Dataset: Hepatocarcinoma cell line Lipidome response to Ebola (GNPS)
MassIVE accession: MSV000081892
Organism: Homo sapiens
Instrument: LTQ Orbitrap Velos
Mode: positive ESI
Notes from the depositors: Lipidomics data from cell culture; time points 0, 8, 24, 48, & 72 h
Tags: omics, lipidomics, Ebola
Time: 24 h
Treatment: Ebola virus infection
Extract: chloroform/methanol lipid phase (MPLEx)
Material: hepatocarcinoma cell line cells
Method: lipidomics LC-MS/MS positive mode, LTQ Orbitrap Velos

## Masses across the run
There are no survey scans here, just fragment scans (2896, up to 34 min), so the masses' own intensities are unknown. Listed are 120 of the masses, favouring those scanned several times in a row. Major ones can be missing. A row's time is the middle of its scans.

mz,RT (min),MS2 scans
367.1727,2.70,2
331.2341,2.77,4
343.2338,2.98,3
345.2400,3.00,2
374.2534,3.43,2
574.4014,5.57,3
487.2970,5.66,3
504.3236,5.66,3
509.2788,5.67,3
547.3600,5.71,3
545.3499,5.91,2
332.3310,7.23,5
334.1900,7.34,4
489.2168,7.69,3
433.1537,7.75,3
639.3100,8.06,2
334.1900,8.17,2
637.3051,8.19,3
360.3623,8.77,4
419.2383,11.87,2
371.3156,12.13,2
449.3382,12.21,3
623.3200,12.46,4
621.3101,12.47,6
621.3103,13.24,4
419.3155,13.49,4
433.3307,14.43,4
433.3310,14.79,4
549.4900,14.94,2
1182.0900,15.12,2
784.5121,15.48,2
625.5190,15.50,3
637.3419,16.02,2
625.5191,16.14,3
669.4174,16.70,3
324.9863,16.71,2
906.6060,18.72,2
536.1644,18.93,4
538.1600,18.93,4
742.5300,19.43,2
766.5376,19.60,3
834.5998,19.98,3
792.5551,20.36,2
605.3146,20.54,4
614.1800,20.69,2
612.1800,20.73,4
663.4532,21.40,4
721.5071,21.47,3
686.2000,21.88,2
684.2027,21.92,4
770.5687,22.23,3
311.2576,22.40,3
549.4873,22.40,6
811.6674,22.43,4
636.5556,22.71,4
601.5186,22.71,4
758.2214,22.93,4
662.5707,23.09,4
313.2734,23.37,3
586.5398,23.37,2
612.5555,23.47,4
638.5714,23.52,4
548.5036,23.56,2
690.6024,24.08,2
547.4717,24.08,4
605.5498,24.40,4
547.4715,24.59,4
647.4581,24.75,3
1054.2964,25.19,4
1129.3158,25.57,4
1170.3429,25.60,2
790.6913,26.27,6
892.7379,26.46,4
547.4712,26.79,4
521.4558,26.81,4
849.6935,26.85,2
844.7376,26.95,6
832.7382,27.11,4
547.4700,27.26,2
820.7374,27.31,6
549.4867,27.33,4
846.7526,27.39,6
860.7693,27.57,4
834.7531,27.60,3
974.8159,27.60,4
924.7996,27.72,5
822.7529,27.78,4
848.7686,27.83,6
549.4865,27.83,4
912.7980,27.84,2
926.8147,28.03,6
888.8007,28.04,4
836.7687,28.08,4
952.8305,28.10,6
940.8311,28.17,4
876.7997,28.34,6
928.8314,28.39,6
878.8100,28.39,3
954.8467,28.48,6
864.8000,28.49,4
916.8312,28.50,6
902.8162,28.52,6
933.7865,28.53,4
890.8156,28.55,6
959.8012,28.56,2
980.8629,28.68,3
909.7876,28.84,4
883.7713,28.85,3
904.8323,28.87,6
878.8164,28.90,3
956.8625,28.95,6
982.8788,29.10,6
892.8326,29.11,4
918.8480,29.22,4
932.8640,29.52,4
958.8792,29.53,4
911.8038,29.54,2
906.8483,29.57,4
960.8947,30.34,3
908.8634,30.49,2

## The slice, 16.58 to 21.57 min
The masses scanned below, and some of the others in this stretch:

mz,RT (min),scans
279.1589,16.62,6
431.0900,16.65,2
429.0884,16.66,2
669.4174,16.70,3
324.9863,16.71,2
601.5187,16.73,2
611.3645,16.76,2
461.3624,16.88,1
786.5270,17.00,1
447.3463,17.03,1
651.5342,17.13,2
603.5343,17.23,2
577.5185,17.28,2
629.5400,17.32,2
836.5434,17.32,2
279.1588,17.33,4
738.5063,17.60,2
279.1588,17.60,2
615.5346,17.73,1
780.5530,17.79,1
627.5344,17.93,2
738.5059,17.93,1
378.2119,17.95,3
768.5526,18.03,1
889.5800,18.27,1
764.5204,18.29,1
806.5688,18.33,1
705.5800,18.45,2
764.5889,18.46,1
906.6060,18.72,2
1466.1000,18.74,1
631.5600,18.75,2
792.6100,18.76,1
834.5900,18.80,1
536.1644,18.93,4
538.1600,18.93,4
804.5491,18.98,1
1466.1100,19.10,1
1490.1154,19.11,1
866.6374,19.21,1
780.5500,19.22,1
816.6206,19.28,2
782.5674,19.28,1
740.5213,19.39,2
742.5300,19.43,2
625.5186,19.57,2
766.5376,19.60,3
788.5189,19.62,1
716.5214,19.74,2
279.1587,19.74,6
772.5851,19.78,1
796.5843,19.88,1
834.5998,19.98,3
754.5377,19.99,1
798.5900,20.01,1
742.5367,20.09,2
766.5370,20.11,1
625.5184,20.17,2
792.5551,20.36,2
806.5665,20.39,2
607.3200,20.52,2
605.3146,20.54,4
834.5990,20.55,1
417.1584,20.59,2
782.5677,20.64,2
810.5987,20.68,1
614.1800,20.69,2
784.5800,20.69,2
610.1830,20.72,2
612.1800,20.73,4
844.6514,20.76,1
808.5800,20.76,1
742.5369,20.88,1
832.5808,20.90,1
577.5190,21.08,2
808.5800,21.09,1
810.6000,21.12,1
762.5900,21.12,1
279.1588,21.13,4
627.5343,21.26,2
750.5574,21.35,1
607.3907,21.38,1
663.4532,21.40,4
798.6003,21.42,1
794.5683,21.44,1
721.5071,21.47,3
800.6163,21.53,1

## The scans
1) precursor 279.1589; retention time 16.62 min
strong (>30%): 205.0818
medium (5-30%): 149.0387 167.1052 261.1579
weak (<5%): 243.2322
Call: Composition C16H23O4+; not identified further. A better scan would help confirm this. Some main peaks are unassigned, so the spectrum may be mixed.

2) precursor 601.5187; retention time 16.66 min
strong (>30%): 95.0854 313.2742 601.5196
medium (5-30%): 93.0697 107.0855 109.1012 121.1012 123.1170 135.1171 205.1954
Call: Ion formula probably C39H69O4+.
Assigned peaks: 93.0697 = C7H9+; 95.0854 = C7H11+; 107.0855 = C8H11+; 109.1012 = C8H13+; 121.1012 = C9H13+; 123.1170 = C9H15+; 135.1171 = C10H15+; 205.1954 = C15H25+; 313.2742 = C19H37O3+; 601.5196 = C39H69O4+ (precursor)

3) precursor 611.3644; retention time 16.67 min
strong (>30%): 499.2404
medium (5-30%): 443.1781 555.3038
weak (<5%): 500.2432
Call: Ion formula probably C40H52O3P+. (p = 0.66).
Possible structures for C40H51O3P [M+H]+ (probability): CC(C)(C)c1ccc(OP(Oc2ccc(-c3ccccc3)cc2)Oc2ccc(C(C)(C)C)cc2C(C)(C)C)c(C(C)(C)C)c1 (in silico): 10%; other: 90%
Assigned peaks: 443.1781 = C28H28O3P+ (C12H24 lost); 499.2404 = C32H36O3P+ (C8H16 lost); 555.3038 = C36H44O3P+ (C4H8 lost)

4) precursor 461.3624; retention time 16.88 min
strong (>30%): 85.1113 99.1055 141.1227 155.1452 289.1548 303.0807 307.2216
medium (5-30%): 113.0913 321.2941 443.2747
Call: Ion formula probably C29H49O4+. A better scan would help confirm this. Some main peaks are unassigned, so the spectrum may be mixed.

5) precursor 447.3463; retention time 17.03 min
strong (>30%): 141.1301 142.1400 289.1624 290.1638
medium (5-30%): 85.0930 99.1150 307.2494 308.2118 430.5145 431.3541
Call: Ion formula probably C28H47O4+. Some main peaks are unassigned, so the spectrum may be mixed.

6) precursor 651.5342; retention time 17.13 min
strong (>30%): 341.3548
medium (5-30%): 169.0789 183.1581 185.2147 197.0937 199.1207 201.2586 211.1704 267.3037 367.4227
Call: Composition C43H71O4+; not identified further. A better scan would help confirm this. Some main peaks are unassigned, so the spectrum may be mixed.

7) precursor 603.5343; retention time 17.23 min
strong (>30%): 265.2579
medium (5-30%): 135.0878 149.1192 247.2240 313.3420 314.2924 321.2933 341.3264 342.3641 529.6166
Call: Ion formula probably C39H71O4+. Some main peaks are unassigned, so the spectrum may be mixed.

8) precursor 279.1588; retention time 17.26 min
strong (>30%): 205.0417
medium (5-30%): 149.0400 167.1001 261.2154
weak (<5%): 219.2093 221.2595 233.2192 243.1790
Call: Composition C16H23O4+; not identified further. A better scan would help confirm this. Some main peaks are unassigned, so the spectrum may be mixed.

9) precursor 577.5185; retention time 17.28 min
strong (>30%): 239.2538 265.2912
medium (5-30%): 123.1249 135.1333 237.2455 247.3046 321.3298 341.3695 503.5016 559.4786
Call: Ion formula probably C37H69O4+. A better scan would help confirm this.

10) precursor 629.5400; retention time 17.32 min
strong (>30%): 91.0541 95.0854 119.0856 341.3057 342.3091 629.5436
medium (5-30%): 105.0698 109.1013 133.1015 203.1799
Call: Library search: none. No formula scored well. Low-mass fragments fit 133.1015 C10H13+, 119.0856 C9H11+, 109.1013 C8H13+, 105.0698 C8H9+, 95.0854 C7H11+, 91.0541 C7H7+. Often a marker: 91.0541 (benzyl or tropylium); isomers are possible.

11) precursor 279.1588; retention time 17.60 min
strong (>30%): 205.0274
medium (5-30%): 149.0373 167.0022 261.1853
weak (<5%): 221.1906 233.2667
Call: Composition C16H23O4+; not identified further. A better scan would help confirm this. Some main peaks are unassigned, so the spectrum may be mixed.

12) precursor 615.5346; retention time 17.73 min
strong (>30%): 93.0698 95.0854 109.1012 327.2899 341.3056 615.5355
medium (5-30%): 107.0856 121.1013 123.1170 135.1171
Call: Ion formula probably C40H71O4+. (p = 0.87).
Assigned peaks: 93.0698 = C7H9+; 95.0854 = C7H11+; 107.0856 = C8H11+; 109.1012 = C8H13+; 121.1013 = C9H13+; 123.1170 = C9H15+; 135.1171 = C10H15+; 327.2899 = C20H39O3+; 341.3056 = C21H41O3+; 615.5355 = C40H71O4+ (precursor)

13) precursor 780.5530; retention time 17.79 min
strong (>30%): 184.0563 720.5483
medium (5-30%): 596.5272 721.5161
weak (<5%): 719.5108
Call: Ion formula probably C44H79NO8P+.

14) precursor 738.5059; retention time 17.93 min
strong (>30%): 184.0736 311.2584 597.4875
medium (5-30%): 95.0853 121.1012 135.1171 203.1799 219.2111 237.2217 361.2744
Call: Composition C41H73NO8P+; not identified further. (p = 1.00).
Assigned peaks: 95.0853 = C7H11+; 121.1012 = C9H13+; 135.1171 = C10H15+; 184.0736 = C5H15NO4P+; 203.1799 = C15H23+; 219.2111 = C16H27+; 237.2217 = C16H29O+; 311.2584 = C19H35O3+; 361.2744 = C23H37O3+; 597.4875 = C39H65O4+ (C2H8NO4P lost)

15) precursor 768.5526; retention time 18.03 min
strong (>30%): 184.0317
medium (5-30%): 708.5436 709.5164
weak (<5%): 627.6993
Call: Ion formula probably C43H79NO8P+. A better scan would help confirm this. (p = 0.70).
Assigned peaks: 709.5164 = C41H74O7P+ (C2H5NO lost)

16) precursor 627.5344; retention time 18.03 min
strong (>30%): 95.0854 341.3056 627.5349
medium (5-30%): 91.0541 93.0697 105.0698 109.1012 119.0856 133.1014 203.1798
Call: Ion formula probably C41H71O4+.
Assigned peaks: 91.0541 = C7H7+; 93.0697 = C7H9+; 95.0854 = C7H11+; 105.0698 = C8H9+; 109.1012 = C8H13+; 119.0856 = C9H11+; 133.1014 = C10H13+; 203.1798 = C15H23+; 341.3056 = C21H41O3+; 627.5349 = C41H71O4+ (precursor)

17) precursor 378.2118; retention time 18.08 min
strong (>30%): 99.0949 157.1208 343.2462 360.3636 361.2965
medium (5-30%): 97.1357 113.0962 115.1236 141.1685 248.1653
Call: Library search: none. No formula scored well. Low-mass fragments fit 115.1236 C6H15N2+, 113.0962 C7H13O+.

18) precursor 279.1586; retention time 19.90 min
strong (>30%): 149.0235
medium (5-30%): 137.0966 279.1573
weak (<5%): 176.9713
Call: Likely formula C16H22O4 ([M+H]+, ion C16H23O4+). (p = 0.97).
Assigned peaks: 137.0966 = C9H13O+ (C7H10O3 lost); 149.0235 = C8H5O3+ (C8H18O lost); 279.1573 = C16H23O4+ (precursor)

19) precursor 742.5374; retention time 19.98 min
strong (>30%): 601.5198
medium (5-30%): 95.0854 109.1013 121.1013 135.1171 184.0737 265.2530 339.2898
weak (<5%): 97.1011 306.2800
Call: Composition C41H77NO8P+; not identified further. (p = 1.00).
Assigned peaks: 95.0854 = C7H11+; 109.1013 = C8H13+; 121.1013 = C9H13+; 135.1171 = C10H15+; 184.0737 = C5H15NO4P+; 265.2530 = C18H33O+; 306.2800 = C20H36NO+; 339.2898 = C21H39O3+; 601.5198 = C39H69O4+ (C2H8NO4P lost)

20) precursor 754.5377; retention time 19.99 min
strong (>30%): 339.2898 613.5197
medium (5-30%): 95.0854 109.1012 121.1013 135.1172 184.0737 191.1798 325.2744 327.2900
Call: Composition C42H77NO8P+; not identified further. (p = 1.00).
Assigned peaks: 95.0854 = C7H11+; 109.1012 = C8H13+; 121.1013 = C9H13+; 135.1172 = C10H15+; 184.0737 = C5H15NO4P+; 191.1798 = C14H23+; 325.2744 = C20H37O3+; 327.2900 = C20H39O3+; 339.2898 = C21H39O3+; 613.5197 = C40H69O4+ (C2H8NO4P lost)

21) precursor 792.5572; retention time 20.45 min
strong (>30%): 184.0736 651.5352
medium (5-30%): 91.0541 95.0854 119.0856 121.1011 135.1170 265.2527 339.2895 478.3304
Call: Composition C45H79NO8P+; not identified further. (p = 1.00).
Assigned peaks: 91.0541 = C7H7+; 95.0854 = C7H11+; 119.0856 = C9H11+; 121.1011 = C9H13+; 135.1170 = C10H15+; 184.0736 = C5H15NO4P+; 265.2527 = C18H33O+; 339.2895 = C21H39O3+; 478.3304 = C24H49NO6P+; 651.5352 = C43H71O4+ (C2H8NO4P lost)

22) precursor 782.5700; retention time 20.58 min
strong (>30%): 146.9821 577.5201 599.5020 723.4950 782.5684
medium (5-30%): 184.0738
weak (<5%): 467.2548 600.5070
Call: Lipid PC 34:1 (C42H82NO8P, [M+Na]+); chains and positions are not fixed. (p = 0.97).
Assigned peaks: 146.9821 = C2H5NaO4P+; 467.2548 = C23H41NaO6P+; 577.5201 = C37H69O4+; 723.4950 = C39H73NaO8P+ (C3H9N lost); 782.5684 = C42H82NNaO8P+ (precursor)

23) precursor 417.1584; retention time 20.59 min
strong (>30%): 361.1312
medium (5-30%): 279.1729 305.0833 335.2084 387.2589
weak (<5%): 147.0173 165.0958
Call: Composition C19H31O6P2+; not identified further. A better scan would help confirm this.

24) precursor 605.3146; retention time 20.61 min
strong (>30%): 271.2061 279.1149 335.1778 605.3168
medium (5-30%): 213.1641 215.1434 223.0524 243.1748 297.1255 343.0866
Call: C33H50O6P2, seen as [M+H]+. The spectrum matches Bis (2,4-di-tert-butylphenyl) pentaerythritol diphosphite, CC(C)(C)c1ccc(OP2OCC3(CO2)COP(Oc2ccc(C(C)(C)C)cc2C(C)(C)C)OC3)c(C(C)(C)C)c1 (MSI level 2).
Assigned peaks: 213.1641 = C16H21+; 215.1434 = C15H19O+; 223.0524 = C11H12O3P+; 243.1748 = C17H23O+; 271.2061 = C19H27O+; 279.1149 = C15H20O3P+; 335.1778 = C19H28O3P+; 605.3168 = C33H51O6P2+ (precursor)

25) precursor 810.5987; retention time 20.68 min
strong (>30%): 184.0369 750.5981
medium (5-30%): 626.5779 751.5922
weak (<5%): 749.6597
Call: Likely formula C46H84NO8P ([M+H]+, ion C46H85NO8P+). (p = 0.82).
Assigned peaks: 184.0369 = C4H11NO5P+

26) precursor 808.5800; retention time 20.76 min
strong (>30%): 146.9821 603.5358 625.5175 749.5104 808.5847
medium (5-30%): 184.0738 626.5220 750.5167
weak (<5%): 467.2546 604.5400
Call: Likely formula C44H84NO8P ([M+Na]+, ion C44H84NNaO8P+). (p = 0.70). Class: Glycerophospholipids.
Assigned peaks: 146.9821 = C2H5NaO4P+; 467.2546 = C23H41NaO6P+; 603.5358 = C39H71O4+; 749.5104 = C41H75NaO8P+ (C3H9N lost); 808.5847 = C44H84NNaO8P+ (precursor)

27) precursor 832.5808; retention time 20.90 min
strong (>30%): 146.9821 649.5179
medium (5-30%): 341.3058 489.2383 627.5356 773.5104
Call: A weak lead: PC 38:4, C46H84NO8P, [M+Na]+. (p = 0.50).
Assigned peaks: 146.9821 = C2H5NaO4P+; 341.3058 = C21H41O3+; 489.2383 = C25H39NaO6P+; 627.5356 = C41H71O4+; 773.5104 = C43H75NaO8P+ (C3H9N lost)

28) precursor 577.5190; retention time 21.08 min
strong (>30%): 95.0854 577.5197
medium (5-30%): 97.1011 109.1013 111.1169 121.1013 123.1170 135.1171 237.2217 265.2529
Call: Composition C37H69O4+; not identified further. (p = 1.00). Class: Glycerolipids.
Assigned peaks: 95.0854 = C7H11+; 97.1011 = C7H13+; 109.1013 = C8H13+; 111.1169 = C8H15+; 121.1013 = C9H13+; 123.1170 = C9H15+; 135.1171 = C10H15+; 237.2217 = C16H29O+; 265.2529 = C18H33O+; 577.5197 = C37H69O4+ (precursor)

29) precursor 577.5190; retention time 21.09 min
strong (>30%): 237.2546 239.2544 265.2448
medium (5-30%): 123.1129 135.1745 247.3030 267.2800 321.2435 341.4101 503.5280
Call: Ion formula probably C37H69O4+. A better scan would help confirm this. Some main peaks are unassigned, so the spectrum may be mixed.

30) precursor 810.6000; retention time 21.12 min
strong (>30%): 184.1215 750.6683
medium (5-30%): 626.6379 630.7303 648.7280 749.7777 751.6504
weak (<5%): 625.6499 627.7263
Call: Composition C46H85NO8P+; not identified further. A better scan would help confirm this. Some main peaks are unassigned, so the spectrum may be mixed.

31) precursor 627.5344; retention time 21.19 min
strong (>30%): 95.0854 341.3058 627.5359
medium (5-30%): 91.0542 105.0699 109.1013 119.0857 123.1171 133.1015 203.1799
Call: Composition C41H71O4+; not identified further. (p = 0.96). Class: Glycerolipids.
Assigned peaks: 91.0542 = C7H7+; 95.0854 = C7H11+; 105.0699 = C8H9+; 109.1013 = C8H13+; 119.0857 = C9H11+; 123.1171 = C9H15+; 133.1015 = C10H13+; 203.1799 = C15H23+; 341.3058 = C21H41O3+; 627.5359 = C41H71O4+ (precursor)

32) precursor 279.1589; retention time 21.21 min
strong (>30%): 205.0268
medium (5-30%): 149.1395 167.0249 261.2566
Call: Composition C16H23O4+; not identified further. A better scan would help confirm this. Some main peaks are unassigned, so the spectrum may be mixed.

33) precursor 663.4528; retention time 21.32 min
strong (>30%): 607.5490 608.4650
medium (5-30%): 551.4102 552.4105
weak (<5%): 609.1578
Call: Composition C42H64O4P+; not identified further. A better scan would help confirm this. Some main peaks are unassigned, so the spectrum may be mixed.

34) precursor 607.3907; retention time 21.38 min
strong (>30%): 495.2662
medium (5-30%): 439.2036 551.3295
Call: Likely formula C38H55O4P ([M+H]+, ion C38H56O4P+). (p = 0.88). Class: Organic phosphoric acids and derivatives.
Possible structures for C38H55O4P [M+H]+ (probability): CC(C)(C)c1ccc(OP(=O)(Oc2ccc(C(C)(C)C)cc2C(C)(C)C)Oc2ccc(C(C)(C)C)cc2C(C)(C)C)cc1 (in silico): 16%; (2-tert-butylphenyl) bis(2,4-ditert-butylphenyl) phosphate, CC(C)(C)c1ccc(OP(=O)(Oc2ccccc2C(C)(C)C)Oc2ccc(C(C)(C)C)cc2C(C)(C)C)c(C(C)(C)C)c1: 4%; other: 80%
Assigned peaks: 439.2036 = C26H32O4P+ (C12H24 lost); 495.2662 = C30H40O4P+ (C8H16 lost); 551.3295 = C34H48O4P+ (C4H8 lost)

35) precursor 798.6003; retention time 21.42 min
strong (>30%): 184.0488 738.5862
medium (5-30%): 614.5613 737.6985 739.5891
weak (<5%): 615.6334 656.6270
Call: Ion formula probably C45H85NO8P+. A better scan would help confirm this. (p = 0.70)

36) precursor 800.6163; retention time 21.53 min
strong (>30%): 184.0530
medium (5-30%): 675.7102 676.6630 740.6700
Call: Ion formula probably C45H87NO8P+. A better scan would help confirm this. (p = 0.73).
Assigned peaks: 676.6630 = C44H86NO3+ (CHO5P lost)

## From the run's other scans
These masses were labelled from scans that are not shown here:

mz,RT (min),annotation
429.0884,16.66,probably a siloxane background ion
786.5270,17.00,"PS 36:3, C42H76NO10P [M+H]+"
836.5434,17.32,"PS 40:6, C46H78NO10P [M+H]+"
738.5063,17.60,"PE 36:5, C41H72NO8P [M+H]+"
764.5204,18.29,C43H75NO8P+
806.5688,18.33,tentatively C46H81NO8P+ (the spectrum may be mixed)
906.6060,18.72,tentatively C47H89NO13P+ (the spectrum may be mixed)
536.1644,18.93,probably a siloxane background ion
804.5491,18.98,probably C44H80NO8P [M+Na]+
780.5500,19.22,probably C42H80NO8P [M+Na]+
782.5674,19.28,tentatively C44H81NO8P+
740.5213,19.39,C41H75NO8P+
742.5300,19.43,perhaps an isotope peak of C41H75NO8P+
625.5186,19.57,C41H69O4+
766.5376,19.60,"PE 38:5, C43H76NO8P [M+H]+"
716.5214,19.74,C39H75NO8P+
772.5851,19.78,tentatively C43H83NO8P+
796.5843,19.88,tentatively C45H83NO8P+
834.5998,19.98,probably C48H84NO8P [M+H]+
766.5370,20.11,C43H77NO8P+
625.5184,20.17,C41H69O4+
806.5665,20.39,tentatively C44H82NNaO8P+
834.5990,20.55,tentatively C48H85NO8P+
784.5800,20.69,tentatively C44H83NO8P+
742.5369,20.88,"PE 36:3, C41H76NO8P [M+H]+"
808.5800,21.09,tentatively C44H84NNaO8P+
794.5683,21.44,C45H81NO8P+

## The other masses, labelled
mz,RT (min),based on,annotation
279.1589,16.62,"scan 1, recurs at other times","probably C16H23O4+ (the spectrum may be mixed) (perhaps background, or a peak's tail)"
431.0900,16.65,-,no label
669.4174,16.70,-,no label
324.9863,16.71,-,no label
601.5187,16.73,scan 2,tentatively C39H69O4+
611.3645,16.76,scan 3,tentatively C40H52O3P+
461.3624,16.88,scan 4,tentatively C29H49O4+ (the spectrum may be mixed)
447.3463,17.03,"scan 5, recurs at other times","tentatively C28H47O4+ (the spectrum may be mixed) (perhaps background, or a peak's tail)"
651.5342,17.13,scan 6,probably C43H71O4+ (the spectrum may be mixed)
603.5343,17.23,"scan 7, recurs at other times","tentatively C39H71O4+ (the spectrum may be mixed) (perhaps background, or a peak's tail)"
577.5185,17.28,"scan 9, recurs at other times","tentatively C37H69O4+ (perhaps background, or a peak's tail)"
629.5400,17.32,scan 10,no label
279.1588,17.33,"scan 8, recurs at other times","probably C16H23O4+ (the spectrum may be mixed) (perhaps background, or a peak's tail)"
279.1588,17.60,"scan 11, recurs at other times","probably C16H23O4+ (the spectrum may be mixed) (perhaps background, or a peak's tail)"
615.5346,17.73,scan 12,tentatively C40H71O4+
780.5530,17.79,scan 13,tentatively C44H79NO8P+
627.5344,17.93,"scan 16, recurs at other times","tentatively C41H71O4+ (perhaps background, or a peak's tail)"
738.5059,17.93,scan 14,C41H73NO8P+
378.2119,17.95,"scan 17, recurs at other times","no label (perhaps background, or a peak's tail)"
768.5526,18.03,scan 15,tentatively C43H79NO8P+
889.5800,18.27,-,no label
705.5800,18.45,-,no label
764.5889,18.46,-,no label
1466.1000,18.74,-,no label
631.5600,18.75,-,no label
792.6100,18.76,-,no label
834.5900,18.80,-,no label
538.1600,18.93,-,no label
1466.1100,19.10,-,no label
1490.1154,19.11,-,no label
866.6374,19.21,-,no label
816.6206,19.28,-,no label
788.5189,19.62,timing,probably [M+Na]+ of the molecule that gives 766.5376 (PE 38:5)
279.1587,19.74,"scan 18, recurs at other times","probably C16H22O4 [M+H]+ (perhaps background, or a peak's tail)"
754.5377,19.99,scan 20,C42H77NO8P+
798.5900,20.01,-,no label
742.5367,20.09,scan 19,C41H77NO8P+
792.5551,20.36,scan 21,C45H79NO8P+
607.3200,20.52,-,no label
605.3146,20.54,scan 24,"putatively Bis (2,4-di-tert-butylphenyl) pentaerythritol diphosphite, C33H50O6P2 [M+H]+, usually a lab contaminant"
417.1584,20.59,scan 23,probably C19H31O6P2+
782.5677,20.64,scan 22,"PC 34:1, C42H82NO8P [M+Na]+"
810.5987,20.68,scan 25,probably C46H84NO8P [M+H]+
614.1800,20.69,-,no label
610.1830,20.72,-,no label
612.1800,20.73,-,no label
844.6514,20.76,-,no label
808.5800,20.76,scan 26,probably C44H84NO8P [M+Na]+
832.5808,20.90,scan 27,"tentatively PC 38:4, C46H84NO8P [M+Na]+"
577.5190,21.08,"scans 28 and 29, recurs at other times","C37H69O4+ (perhaps background, or a peak's tail)"
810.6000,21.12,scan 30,probably C46H85NO8P+ (the spectrum may be mixed)
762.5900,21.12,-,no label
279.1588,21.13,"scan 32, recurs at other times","probably C16H23O4+ (the spectrum may be mixed) (perhaps background, or a peak's tail)"
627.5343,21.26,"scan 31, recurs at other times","C41H71O4+ (perhaps background, or a peak's tail)"
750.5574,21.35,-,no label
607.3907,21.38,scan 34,probably C38H55O4P [M+H]+
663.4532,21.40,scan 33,probably C42H64O4P+ (the spectrum may be mixed)
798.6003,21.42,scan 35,tentatively C45H85NO8P+
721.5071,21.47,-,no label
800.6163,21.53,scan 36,tentatively C45H87NO8P+

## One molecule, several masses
- At 19.60 min, 2 masses probably come from one molecule, PE 38:5 (C43H76NO8P): 766.5376 [M+H]+ and 788.5189 [M+Na]+.